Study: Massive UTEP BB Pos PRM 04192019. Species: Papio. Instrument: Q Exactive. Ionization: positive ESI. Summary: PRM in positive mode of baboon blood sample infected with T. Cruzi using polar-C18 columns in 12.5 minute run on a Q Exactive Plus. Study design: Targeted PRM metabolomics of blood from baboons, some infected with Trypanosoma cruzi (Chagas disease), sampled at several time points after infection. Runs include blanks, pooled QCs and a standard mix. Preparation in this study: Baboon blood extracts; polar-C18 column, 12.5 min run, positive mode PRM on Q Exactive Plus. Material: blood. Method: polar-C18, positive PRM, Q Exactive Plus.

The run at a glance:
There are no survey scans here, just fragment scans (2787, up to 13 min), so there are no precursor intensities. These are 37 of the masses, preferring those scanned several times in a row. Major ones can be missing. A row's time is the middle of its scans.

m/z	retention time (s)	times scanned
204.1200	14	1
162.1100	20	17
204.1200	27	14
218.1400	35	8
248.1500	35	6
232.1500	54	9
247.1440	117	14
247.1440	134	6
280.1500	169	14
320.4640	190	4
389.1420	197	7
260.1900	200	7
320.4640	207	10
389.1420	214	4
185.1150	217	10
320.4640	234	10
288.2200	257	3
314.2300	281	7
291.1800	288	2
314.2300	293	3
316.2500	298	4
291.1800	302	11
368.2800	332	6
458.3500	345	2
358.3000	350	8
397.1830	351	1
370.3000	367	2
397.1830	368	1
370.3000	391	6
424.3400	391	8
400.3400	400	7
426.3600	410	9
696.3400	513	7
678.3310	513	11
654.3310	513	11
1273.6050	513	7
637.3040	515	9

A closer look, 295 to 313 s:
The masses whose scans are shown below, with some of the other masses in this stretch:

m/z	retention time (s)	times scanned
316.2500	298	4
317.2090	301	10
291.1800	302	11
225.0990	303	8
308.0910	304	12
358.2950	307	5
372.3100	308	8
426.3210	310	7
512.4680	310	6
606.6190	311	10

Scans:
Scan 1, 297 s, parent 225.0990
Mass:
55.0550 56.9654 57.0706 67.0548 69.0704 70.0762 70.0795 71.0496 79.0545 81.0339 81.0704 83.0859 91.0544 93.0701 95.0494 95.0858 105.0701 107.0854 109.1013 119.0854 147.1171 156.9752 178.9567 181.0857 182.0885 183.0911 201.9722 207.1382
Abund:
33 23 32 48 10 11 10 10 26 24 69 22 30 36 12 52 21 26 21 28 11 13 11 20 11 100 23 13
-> Low-mass fragments fit 109.1013 C8H13+, 105.0701 C8H9+, 95.0858 C7H11+, 93.0701 C7H9+, 91.0544 C7H7+, 83.0859 C6H11+, 81.0704 C6H9+, 79.0545 C6H7+, 69.0704 C5H9+, 67.0548 C5H7+, 57.0706 C4H9+, 55.0550 C4H7+. Often a marker: 91.0544 (benzyl or tropylium); isomers are possible. Ranked ion formulas (unconfirmed): C9H13N4O3+, score 0.30. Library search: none.

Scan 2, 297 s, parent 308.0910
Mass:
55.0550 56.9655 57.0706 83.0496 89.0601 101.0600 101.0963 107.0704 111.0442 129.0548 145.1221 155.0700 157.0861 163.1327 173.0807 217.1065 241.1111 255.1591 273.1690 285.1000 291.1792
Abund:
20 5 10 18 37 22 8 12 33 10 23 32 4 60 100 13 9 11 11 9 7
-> Low-mass fragments fit 107.0704 C4H11O3+, 89.0601 C4H9O2+, 57.0706 C4H9+, 55.0550 C4H7+. Often a marker: 89.0601 (polyethylene glycol unit); isomers are possible. Ranked ion formulas (unconfirmed): C10H18N3O6S+, score 0.15. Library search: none.

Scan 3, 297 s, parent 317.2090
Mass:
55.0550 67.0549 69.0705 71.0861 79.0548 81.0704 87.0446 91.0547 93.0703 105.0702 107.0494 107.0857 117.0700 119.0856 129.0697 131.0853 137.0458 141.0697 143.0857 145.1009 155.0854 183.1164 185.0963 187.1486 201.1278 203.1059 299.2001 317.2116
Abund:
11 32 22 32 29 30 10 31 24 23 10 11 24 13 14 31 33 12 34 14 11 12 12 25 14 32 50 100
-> Precursor loses H2O to 299.2001. Low-mass fragments fit 143.0857 C11H11+, 117.0700 C9H9+, 107.0857 C8H11+, 105.0702 C8H9+, 93.0703 C7H9+, 91.0547 C7H7+, 87.0446 C4H7O2+, 81.0704 C6H9+, 79.0548 C6H7+, 71.0861 C5H11+, 69.0705 C5H9+, 67.0549 C5H7+, 55.0550 C4H7+. Often a marker: 91.0547 (benzyl or tropylium); isomers are possible. No confident formula. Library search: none.

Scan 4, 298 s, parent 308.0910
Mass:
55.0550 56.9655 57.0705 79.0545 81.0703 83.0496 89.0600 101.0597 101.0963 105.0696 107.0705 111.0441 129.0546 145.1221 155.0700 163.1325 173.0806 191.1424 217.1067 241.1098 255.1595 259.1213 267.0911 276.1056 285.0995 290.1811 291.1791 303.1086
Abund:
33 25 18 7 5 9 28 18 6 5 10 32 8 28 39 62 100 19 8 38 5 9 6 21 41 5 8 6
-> Low-mass fragments fit 107.0705 C4H11O3+, 89.0600 C4H9O2+, 81.0703 C6H9+, 79.0545 C6H7+, 57.0705 C4H9+, 55.0550 C4H7+. Often a marker: 89.0600 (polyethylene glycol unit); isomers are possible. No confident formula. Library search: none.

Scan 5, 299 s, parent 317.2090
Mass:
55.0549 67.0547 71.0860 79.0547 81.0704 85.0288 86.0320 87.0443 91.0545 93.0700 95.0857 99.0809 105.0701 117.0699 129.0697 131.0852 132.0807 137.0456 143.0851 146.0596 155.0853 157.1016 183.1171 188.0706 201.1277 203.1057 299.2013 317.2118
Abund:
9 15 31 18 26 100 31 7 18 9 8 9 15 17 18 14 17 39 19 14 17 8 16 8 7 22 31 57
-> Likely formula C20H28O3 ([M+H]+, ion C20H29O3+).
Peaks: 317.2118: C20H29O3+ (precursor) | 299.2013: C20H27O2+ (loss of H2O) | 203.1057: C13H15O2+ (loss of C7H14O) | 201.1277: C14H17O+ (loss of C6H12O2) | 183.1171: C14H15+ (loss of C6H14O3) | 157.1016: C12H13+ (loss of C8H16O3) | 155.0853: C12H11+ (loss of C8H18O3) | 143.0851: C11H11+ (loss of C9H18O3) | 131.0852: C10H11+ (loss of C10H18O3) | 129.0697: C10H9+ (loss of C10H20O3) | 117.0699: C9H9+ | 105.0701: C8H9+ | 99.0809: C6H11O+ | 95.0857: C7H11+ | 93.0700: C7H9+ | 91.0545: C7H7+ | 87.0443: C4H7O2+ | 85.0288: C4H5O2+ | 81.0704: C6H9+ | 79.0547: C6H7+ | 71.0860: C5H11+ | 67.0547: C5H7+ | 55.0549: C4H7+

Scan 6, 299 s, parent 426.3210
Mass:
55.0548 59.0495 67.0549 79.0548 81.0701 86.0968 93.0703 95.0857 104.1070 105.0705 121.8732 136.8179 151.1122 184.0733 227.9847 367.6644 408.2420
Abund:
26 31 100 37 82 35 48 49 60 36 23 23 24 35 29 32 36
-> Ranked ion formulas (unconfirmed): C24H44NO5+, score 0.60. Assuming C24H44NO5+: assigned product ions: 151.1122 C10H15O+, 105.0705 C8H9+, 95.0857 C7H11+, 93.0703 C7H9+, 81.0701 C6H9+, 79.0548 C6H7+, 67.0549 C5H7+, 59.0495 C3H7O+, 55.0548 C4H7+. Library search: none.

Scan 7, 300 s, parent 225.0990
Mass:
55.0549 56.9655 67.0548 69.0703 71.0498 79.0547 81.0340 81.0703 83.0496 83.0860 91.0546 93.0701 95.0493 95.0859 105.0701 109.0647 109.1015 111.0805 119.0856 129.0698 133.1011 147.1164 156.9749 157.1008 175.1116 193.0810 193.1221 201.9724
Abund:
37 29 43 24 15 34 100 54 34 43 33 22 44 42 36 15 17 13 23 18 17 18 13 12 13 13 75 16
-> Low-mass fragments fit 119.0856 C9H11+, 109.1015 C8H13+, 105.0701 C8H9+, 95.0859 C7H11+, 93.0701 C7H9+, 91.0546 C7H7+, 83.0860 C6H11+, 81.0703 C6H9+, 79.0547 C6H7+, 69.0703 C5H9+, 67.0548 C5H7+, 55.0549 C4H7+. Often a marker: 91.0546 (benzyl or tropylium); isomers are possible. No confident formula. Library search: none.

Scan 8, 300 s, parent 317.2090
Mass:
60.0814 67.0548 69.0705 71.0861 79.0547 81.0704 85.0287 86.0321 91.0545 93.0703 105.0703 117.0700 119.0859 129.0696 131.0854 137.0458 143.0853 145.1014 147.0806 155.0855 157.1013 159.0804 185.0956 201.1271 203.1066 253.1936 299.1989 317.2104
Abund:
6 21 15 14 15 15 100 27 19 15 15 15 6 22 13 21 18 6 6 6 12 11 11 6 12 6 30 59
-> Likely formula C20H28O3 ([M+H]+, ion C20H29O3+).
Peaks: 317.2104: C20H29O3+ (precursor) | 299.1989: C20H27O2+ (loss of H2O) | 253.1936: C19H25+ (loss of CH2O2 + H2O) | 203.1066: C13H15O2+ (loss of C7H14O) | 201.1271: C14H17O+ (loss of C6H12O2) | 185.0956: C13H13O+ (loss of C7H16O2) | 159.0804: C11H11O+ (loss of C9H18O2) | 157.1013: C12H13+ (loss of C8H16O3) | 155.0855: C12H11+ (loss of C8H18O3) | 147.0806: C10H11O+ (loss of C10H18O2) | 145.1014: C11H13+ (loss of C9H16O3) | 143.0853: C11H11+ (loss of C9H18O3) | 131.0854: C10H11+ (loss of C10H18O3) | 129.0696: C10H9+ (loss of C10H20O3) | 119.0859: C9H11+ (loss of C11H18O3) | 117.0700: C9H9+ | 105.0703: C8H9+ | 93.0703: C7H9+ | 91.0545: C7H7+ | 85.0287: C4H5O2+ | 81.0704: C6H9+ | 79.0547: C6H7+ | 71.0861: C5H11+ | 69.0705: C5H9+ | 67.0548: C5H7+

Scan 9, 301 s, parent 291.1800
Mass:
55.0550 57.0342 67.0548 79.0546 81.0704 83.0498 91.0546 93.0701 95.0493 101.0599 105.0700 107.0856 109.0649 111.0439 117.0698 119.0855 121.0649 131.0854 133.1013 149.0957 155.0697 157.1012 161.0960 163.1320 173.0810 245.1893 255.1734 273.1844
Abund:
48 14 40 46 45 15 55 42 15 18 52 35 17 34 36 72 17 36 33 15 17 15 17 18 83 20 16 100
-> Likely formula C14H26O6 ([M+H]+, ion C14H27O6+).
Peaks: 173.0810: C8H13O4+ (loss of C6H14O2) | 163.1320: C8H19O3+ (loss of C6H8O3) | 161.0960: C11H13O+ | 157.1012: C12H13+ | 155.0697: C8H11O3+ | 149.0957: C10H13O+ | 133.1013: C10H13+ | 131.0854: C10H11+ | 121.0649: C8H9O+ | 119.0855: C9H11+ | 117.0698: C9H9+ | 111.0439: C6H7O2+ | 109.0649: C7H9O+ | 107.0856: C8H11+ | 105.0700: C8H9+ | 101.0599: C5H9O2+ (loss of C9H18O4) | 95.0493: C6H7O+ | 93.0701: C7H9+ | 91.0546: C7H7+ | 83.0498: C5H7O+ | 81.0704: C6H9+ | 79.0546: C6H7+ | 67.0548: C5H7+ | 57.0342: C3H5O+ | 55.0550: C4H7+
Ranked candidates for C14H26O6 [M+H]+: 0.18 6-[2-(2-butoxyethoxy)ethoxy]-6-oxohexanoic acid, CCCCOCCOCCOC(=O)CCCCC(=O)O | 0.82 other

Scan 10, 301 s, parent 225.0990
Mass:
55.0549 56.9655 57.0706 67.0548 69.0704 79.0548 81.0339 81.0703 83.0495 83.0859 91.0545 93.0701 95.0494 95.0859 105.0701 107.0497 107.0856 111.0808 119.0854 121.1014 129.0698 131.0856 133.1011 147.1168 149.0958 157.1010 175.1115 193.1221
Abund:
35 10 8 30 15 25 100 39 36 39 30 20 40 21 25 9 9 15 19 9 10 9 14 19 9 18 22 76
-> Low-mass fragments fit 121.1014 C9H13+, 107.0856 C8H11+, 105.0701 C8H9+, 95.0859 C7H11+, 93.0701 C7H9+, 91.0545 C7H7+, 83.0859 C6H11+, 81.0703 C6H9+, 79.0548 C6H7+, 69.0704 C5H9+, 67.0548 C5H7+, 57.0706 C4H9+, 55.0549 C4H7+. Often a marker: 91.0545 (benzyl or tropylium); isomers are possible. No confident formula. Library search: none.

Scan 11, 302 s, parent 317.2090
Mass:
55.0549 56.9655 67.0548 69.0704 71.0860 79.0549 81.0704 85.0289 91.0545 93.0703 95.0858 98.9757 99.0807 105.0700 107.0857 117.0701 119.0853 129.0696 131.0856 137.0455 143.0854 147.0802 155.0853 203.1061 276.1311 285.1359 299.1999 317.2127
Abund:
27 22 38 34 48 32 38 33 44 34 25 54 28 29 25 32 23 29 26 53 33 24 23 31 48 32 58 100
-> Tentative composition C20H29O3+. This scan alone may not settle the call.
Peaks: 317.2127: C20H29O3+ (precursor) | 299.1999: C20H27O2+ (loss of H2O) | 203.1061: C13H15O2+ (loss of C7H14O) | 155.0853: C12H11+ (loss of C8H18O3) | 147.0802: C10H11O+ (loss of C10H18O2) | 143.0854: C11H11+ (loss of C9H18O3) | 131.0856: C10H11+ (loss of C10H18O3) | 129.0696: C10H9+ (loss of C10H20O3) | 119.0853: C9H11+ (loss of C11H18O3) | 117.0701: C9H9+ | 107.0857: C8H11+ | 105.0700: C8H9+ | 99.0807: C6H11O+ | 95.0858: C7H11+ | 93.0703: C7H9+ | 91.0545: C7H7+ | 85.0289: C4H5O2+ | 81.0704: C6H9+ | 79.0549: C6H7+ | 71.0860: C5H11+ | 69.0704: C5H9+ | 67.0548: C5H7+ | 55.0549: C4H7+

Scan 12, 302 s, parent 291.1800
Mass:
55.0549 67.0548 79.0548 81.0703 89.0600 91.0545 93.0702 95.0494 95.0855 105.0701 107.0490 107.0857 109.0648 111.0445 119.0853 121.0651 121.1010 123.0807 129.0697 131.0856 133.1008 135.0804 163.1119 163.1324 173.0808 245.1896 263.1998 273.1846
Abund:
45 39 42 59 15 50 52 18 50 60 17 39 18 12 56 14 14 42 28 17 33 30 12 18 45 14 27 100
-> Tentative composition C14H27O6+.
Peaks: 173.0808: C8H13O4+ (loss of C6H14O2) | 163.1324: C8H19O3+ (loss of C6H8O3) | 163.1119: C11H15O+ | 135.0804: C9H11O+ | 133.1008: C10H13+ | 131.0856: C10H11+ | 129.0697: C10H9+ | 123.0807: C8H11O+ | 121.1010: C9H13+ | 121.0651: C8H9O+ | 119.0853: C9H11+ | 111.0445: C6H7O2+ | 109.0648: C7H9O+ | 107.0857: C8H11+ | 107.0490: C7H7O+ | 105.0701: C8H9+ | 95.0855: C7H11+ (loss of C7H16O6) | 95.0494: C6H7O+ | 93.0702: C7H9+ | 91.0545: C7H7+ | 89.0600: C4H9O2+ | 81.0703: C6H9+ | 79.0548: C6H7+ | 67.0548: C5H7+ | 55.0549: C4H7+

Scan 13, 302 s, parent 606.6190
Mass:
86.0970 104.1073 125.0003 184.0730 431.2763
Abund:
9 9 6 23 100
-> Low-mass fragments fit 104.1073 C5H14NO+, 86.0970 C5H12N+. No confident formula. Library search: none.

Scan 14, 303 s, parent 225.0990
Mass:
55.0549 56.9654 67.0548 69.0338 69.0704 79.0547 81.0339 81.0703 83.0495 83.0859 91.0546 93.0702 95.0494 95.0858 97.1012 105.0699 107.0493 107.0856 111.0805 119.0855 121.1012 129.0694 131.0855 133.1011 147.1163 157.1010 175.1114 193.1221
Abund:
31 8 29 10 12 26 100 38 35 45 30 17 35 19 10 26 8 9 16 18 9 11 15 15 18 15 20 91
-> Low-mass fragments fit 107.0856 C8H11+, 105.0699 C8H9+, 95.0858 C7H11+, 93.0702 C7H9+, 91.0546 C7H7+, 83.0859 C6H11+, 81.0703 C6H9+, 79.0547 C6H7+, 69.0704 C5H9+, 67.0548 C5H7+, 55.0549 C4H7+. Often a marker: 91.0546 (benzyl or tropylium); isomers are possible. No confident formula. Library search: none.

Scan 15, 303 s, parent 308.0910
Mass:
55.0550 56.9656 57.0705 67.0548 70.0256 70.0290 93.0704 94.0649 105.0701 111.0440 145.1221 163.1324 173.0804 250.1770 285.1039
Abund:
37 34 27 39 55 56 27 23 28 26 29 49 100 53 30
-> Low-mass fragments fit 105.0701 C8H9+, 93.0704 C7H9+, 70.0290 C3H4NO+, 67.0548 C5H7+, 57.0705 C4H9+, 55.0550 C4H7+. No confident formula. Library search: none.

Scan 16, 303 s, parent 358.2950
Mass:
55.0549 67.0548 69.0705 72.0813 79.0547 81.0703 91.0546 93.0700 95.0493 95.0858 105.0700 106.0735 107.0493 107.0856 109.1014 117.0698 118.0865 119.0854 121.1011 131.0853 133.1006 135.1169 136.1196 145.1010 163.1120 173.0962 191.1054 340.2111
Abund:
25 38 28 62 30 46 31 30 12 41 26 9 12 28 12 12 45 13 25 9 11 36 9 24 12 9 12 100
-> Tentative composition C20H40NO4+. This scan alone may not settle the call.
Peaks: 191.1054: C12H15O2+ | 173.0962: C12H13O+ | 163.1120: C11H15O+ | 145.1010: C11H13+ | 135.1169: C10H15+ | 133.1006: C10H13+ | 131.0853: C10H11+ | 121.1011: C9H13+ | 119.0854: C9H11+ | 117.0698: C9H9+ | 109.1014: C8H13+ | 107.0856: C8H11+ | 107.0493: C7H7O+ | 105.0700: C8H9+ | 95.0858: C7H11+ | 95.0493: C6H7O+ | 93.0700: C7H9+ | 91.0546: C7H7+ | 81.0703: C6H9+ | 79.0547: C6H7+ | 69.0705: C5H9+ | 67.0548: C5H7+ | 55.0549: C4H7+

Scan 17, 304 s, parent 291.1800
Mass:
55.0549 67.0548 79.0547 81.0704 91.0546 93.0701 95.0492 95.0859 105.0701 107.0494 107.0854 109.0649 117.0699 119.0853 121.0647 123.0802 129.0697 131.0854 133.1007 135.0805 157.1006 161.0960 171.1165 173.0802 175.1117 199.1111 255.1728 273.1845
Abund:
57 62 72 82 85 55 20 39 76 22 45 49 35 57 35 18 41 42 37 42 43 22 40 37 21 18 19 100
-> Tentative composition C14H27O6+.
Peaks: 175.1117: C12H15O+ | 173.0802: C8H13O4+ (loss of C6H14O2) | 171.1165: C13H15+ | 161.0960: C11H13O+ | 157.1006: C12H13+ | 135.0805: C9H11O+ | 133.1007: C10H13+ | 131.0854: C10H11+ | 129.0697: C10H9+ | 123.0802: C8H11O+ | 121.0647: C8H9O+ | 119.0853: C9H11+ | 117.0699: C9H9+ | 109.0649: C7H9O+ | 107.0854: C8H11+ | 107.0494: C7H7O+ | 105.0701: C8H9+ | 95.0859: C7H11+ (loss of C7H16O6) | 95.0492: C6H7O+ | 93.0701: C7H9+ | 91.0546: C7H7+ | 81.0704: C6H9+ | 79.0547: C6H7+ | 67.0548: C5H7+ | 55.0549: C4H7+

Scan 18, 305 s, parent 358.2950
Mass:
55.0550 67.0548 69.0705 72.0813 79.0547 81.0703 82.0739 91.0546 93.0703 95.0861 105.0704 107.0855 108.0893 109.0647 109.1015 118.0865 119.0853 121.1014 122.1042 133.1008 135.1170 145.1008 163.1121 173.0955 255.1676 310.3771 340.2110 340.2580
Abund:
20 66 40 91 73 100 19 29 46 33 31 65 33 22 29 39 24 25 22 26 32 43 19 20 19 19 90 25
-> Tentative composition C20H40NO4+. This scan alone may not settle the call.
Peaks: 173.0955: C12H13O+ | 163.1121: C11H15O+ | 145.1008: C11H13+ | 135.1170: C10H15+ | 133.1008: C10H13+ | 121.1014: C9H13+ | 119.0853: C9H11+ | 109.1015: C8H13+ | 109.0647: C7H9O+ | 107.0855: C8H11+ | 105.0704: C8H9+ | 95.0861: C7H11+ | 93.0703: C7H9+ | 91.0546: C7H7+ | 81.0703: C6H9+ | 79.0547: C6H7+ | 69.0705: C5H9+ | 67.0548: C5H7+ | 55.0550: C4H7+

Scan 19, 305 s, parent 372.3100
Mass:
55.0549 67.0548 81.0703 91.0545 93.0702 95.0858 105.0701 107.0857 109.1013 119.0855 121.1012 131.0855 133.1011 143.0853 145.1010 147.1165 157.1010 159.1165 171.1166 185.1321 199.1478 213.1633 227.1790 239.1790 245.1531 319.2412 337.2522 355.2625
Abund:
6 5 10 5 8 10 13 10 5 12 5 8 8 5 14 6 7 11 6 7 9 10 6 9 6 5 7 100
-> The ion is C21H42NO4+. This scan alone may not settle the call. Some main peaks are unassigned, so the spectrum may be mixed.

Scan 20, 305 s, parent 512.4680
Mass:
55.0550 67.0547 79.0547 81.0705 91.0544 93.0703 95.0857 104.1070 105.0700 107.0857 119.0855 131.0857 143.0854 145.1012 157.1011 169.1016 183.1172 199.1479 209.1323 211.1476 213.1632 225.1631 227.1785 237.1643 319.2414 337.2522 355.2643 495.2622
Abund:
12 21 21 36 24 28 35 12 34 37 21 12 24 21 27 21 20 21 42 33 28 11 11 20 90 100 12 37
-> Low-mass fragments fit 169.1016 C13H13+, 131.0857 C10H11+, 107.0857 C8H11+, 105.0700 C8H9+, 104.1070 C5H14NO+, 95.0857 C7H11+, 93.0703 C7H9+, 91.0544 C7H7+, 81.0705 C6H9+, 79.0547 C6H7+, 67.0547 C5H7+, 55.0550 C4H7+. Often a marker: 91.0544 (benzyl or tropylium); isomers are possible. No confident formula. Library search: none.

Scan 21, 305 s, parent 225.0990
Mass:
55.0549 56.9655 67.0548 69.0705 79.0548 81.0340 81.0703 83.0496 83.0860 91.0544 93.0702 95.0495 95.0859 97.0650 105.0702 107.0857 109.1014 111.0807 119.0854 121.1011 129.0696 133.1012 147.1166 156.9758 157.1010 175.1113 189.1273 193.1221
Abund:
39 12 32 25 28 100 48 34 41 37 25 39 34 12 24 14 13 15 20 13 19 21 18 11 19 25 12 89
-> Low-mass fragments fit 109.1014 C8H13+, 107.0857 C8H11+, 105.0702 C8H9+, 95.0859 C7H11+, 93.0702 C7H9+, 91.0544 C7H7+, 83.0860 C6H11+, 81.0703 C6H9+, 79.0548 C6H7+, 69.0705 C5H9+, 67.0548 C5H7+, 55.0549 C4H7+. Often a marker: 91.0544 (benzyl or tropylium); isomers are possible. No confident formula. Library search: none.

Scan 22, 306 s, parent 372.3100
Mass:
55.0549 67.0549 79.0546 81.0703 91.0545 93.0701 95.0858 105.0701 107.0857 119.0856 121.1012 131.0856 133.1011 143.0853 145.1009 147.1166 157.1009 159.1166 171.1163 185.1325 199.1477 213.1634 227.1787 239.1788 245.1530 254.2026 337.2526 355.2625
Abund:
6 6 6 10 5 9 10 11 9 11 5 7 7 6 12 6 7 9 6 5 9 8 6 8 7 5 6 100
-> The ion is C21H42NO4+. This scan alone may not settle the call. Some main peaks are unassigned, so the spectrum may be mixed.

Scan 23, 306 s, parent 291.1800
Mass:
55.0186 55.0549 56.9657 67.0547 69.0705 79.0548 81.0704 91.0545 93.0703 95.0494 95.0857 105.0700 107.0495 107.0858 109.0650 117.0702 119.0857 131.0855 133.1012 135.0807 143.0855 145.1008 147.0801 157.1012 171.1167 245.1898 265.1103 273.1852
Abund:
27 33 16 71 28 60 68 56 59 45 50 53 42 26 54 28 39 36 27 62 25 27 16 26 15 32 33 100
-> Tentative composition C14H27O6+.
Peaks: 171.1167: C13H15+ | 157.1012: C12H13+ | 147.0801: C10H11O+ | 145.1008: C11H13+ | 143.0855: C11H11+ | 135.0807: C9H11O+ | 133.1012: C10H13+ | 131.0855: C10H11+ | 119.0857: C9H11+ | 117.0702: C9H9+ | 109.0650: C7H9O+ | 107.0858: C8H11+ | 107.0495: C7H7O+ | 105.0700: C8H9+ | 95.0857: C7H11+ (loss of C7H16O6) | 95.0494: C6H7O+ | 93.0703: C7H9+ | 91.0545: C7H7+ | 81.0704: C6H9+ | 79.0548: C6H7+ | 69.0705: C5H9+ | 67.0547: C5H7+ | 55.0549: C4H7+ | 55.0186: C3H3O+

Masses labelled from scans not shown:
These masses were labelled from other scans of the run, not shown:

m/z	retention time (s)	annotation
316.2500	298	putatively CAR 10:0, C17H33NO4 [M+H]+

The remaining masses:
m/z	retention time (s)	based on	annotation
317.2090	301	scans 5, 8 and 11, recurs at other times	probably C20H28O3 [M+H]+ (perhaps background, or a peak's tail)
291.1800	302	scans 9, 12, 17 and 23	probably C14H26O6 [M+H]+
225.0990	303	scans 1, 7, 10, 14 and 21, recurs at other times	unknown (perhaps background, or a peak's tail)
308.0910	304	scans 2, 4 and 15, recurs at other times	unknown (perhaps background, or a peak's tail)
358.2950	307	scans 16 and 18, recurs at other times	tentatively C20H40NO4+ (perhaps background, or a peak's tail)
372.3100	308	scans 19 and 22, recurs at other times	probably C21H42NO4+ (the spectrum may be mixed) (perhaps background, or a peak's tail)
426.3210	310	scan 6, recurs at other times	unknown (perhaps background, or a peak's tail)
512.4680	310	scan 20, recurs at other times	unknown (perhaps background, or a peak's tail)
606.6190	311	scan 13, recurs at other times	unknown (perhaps background, or a peak's tail)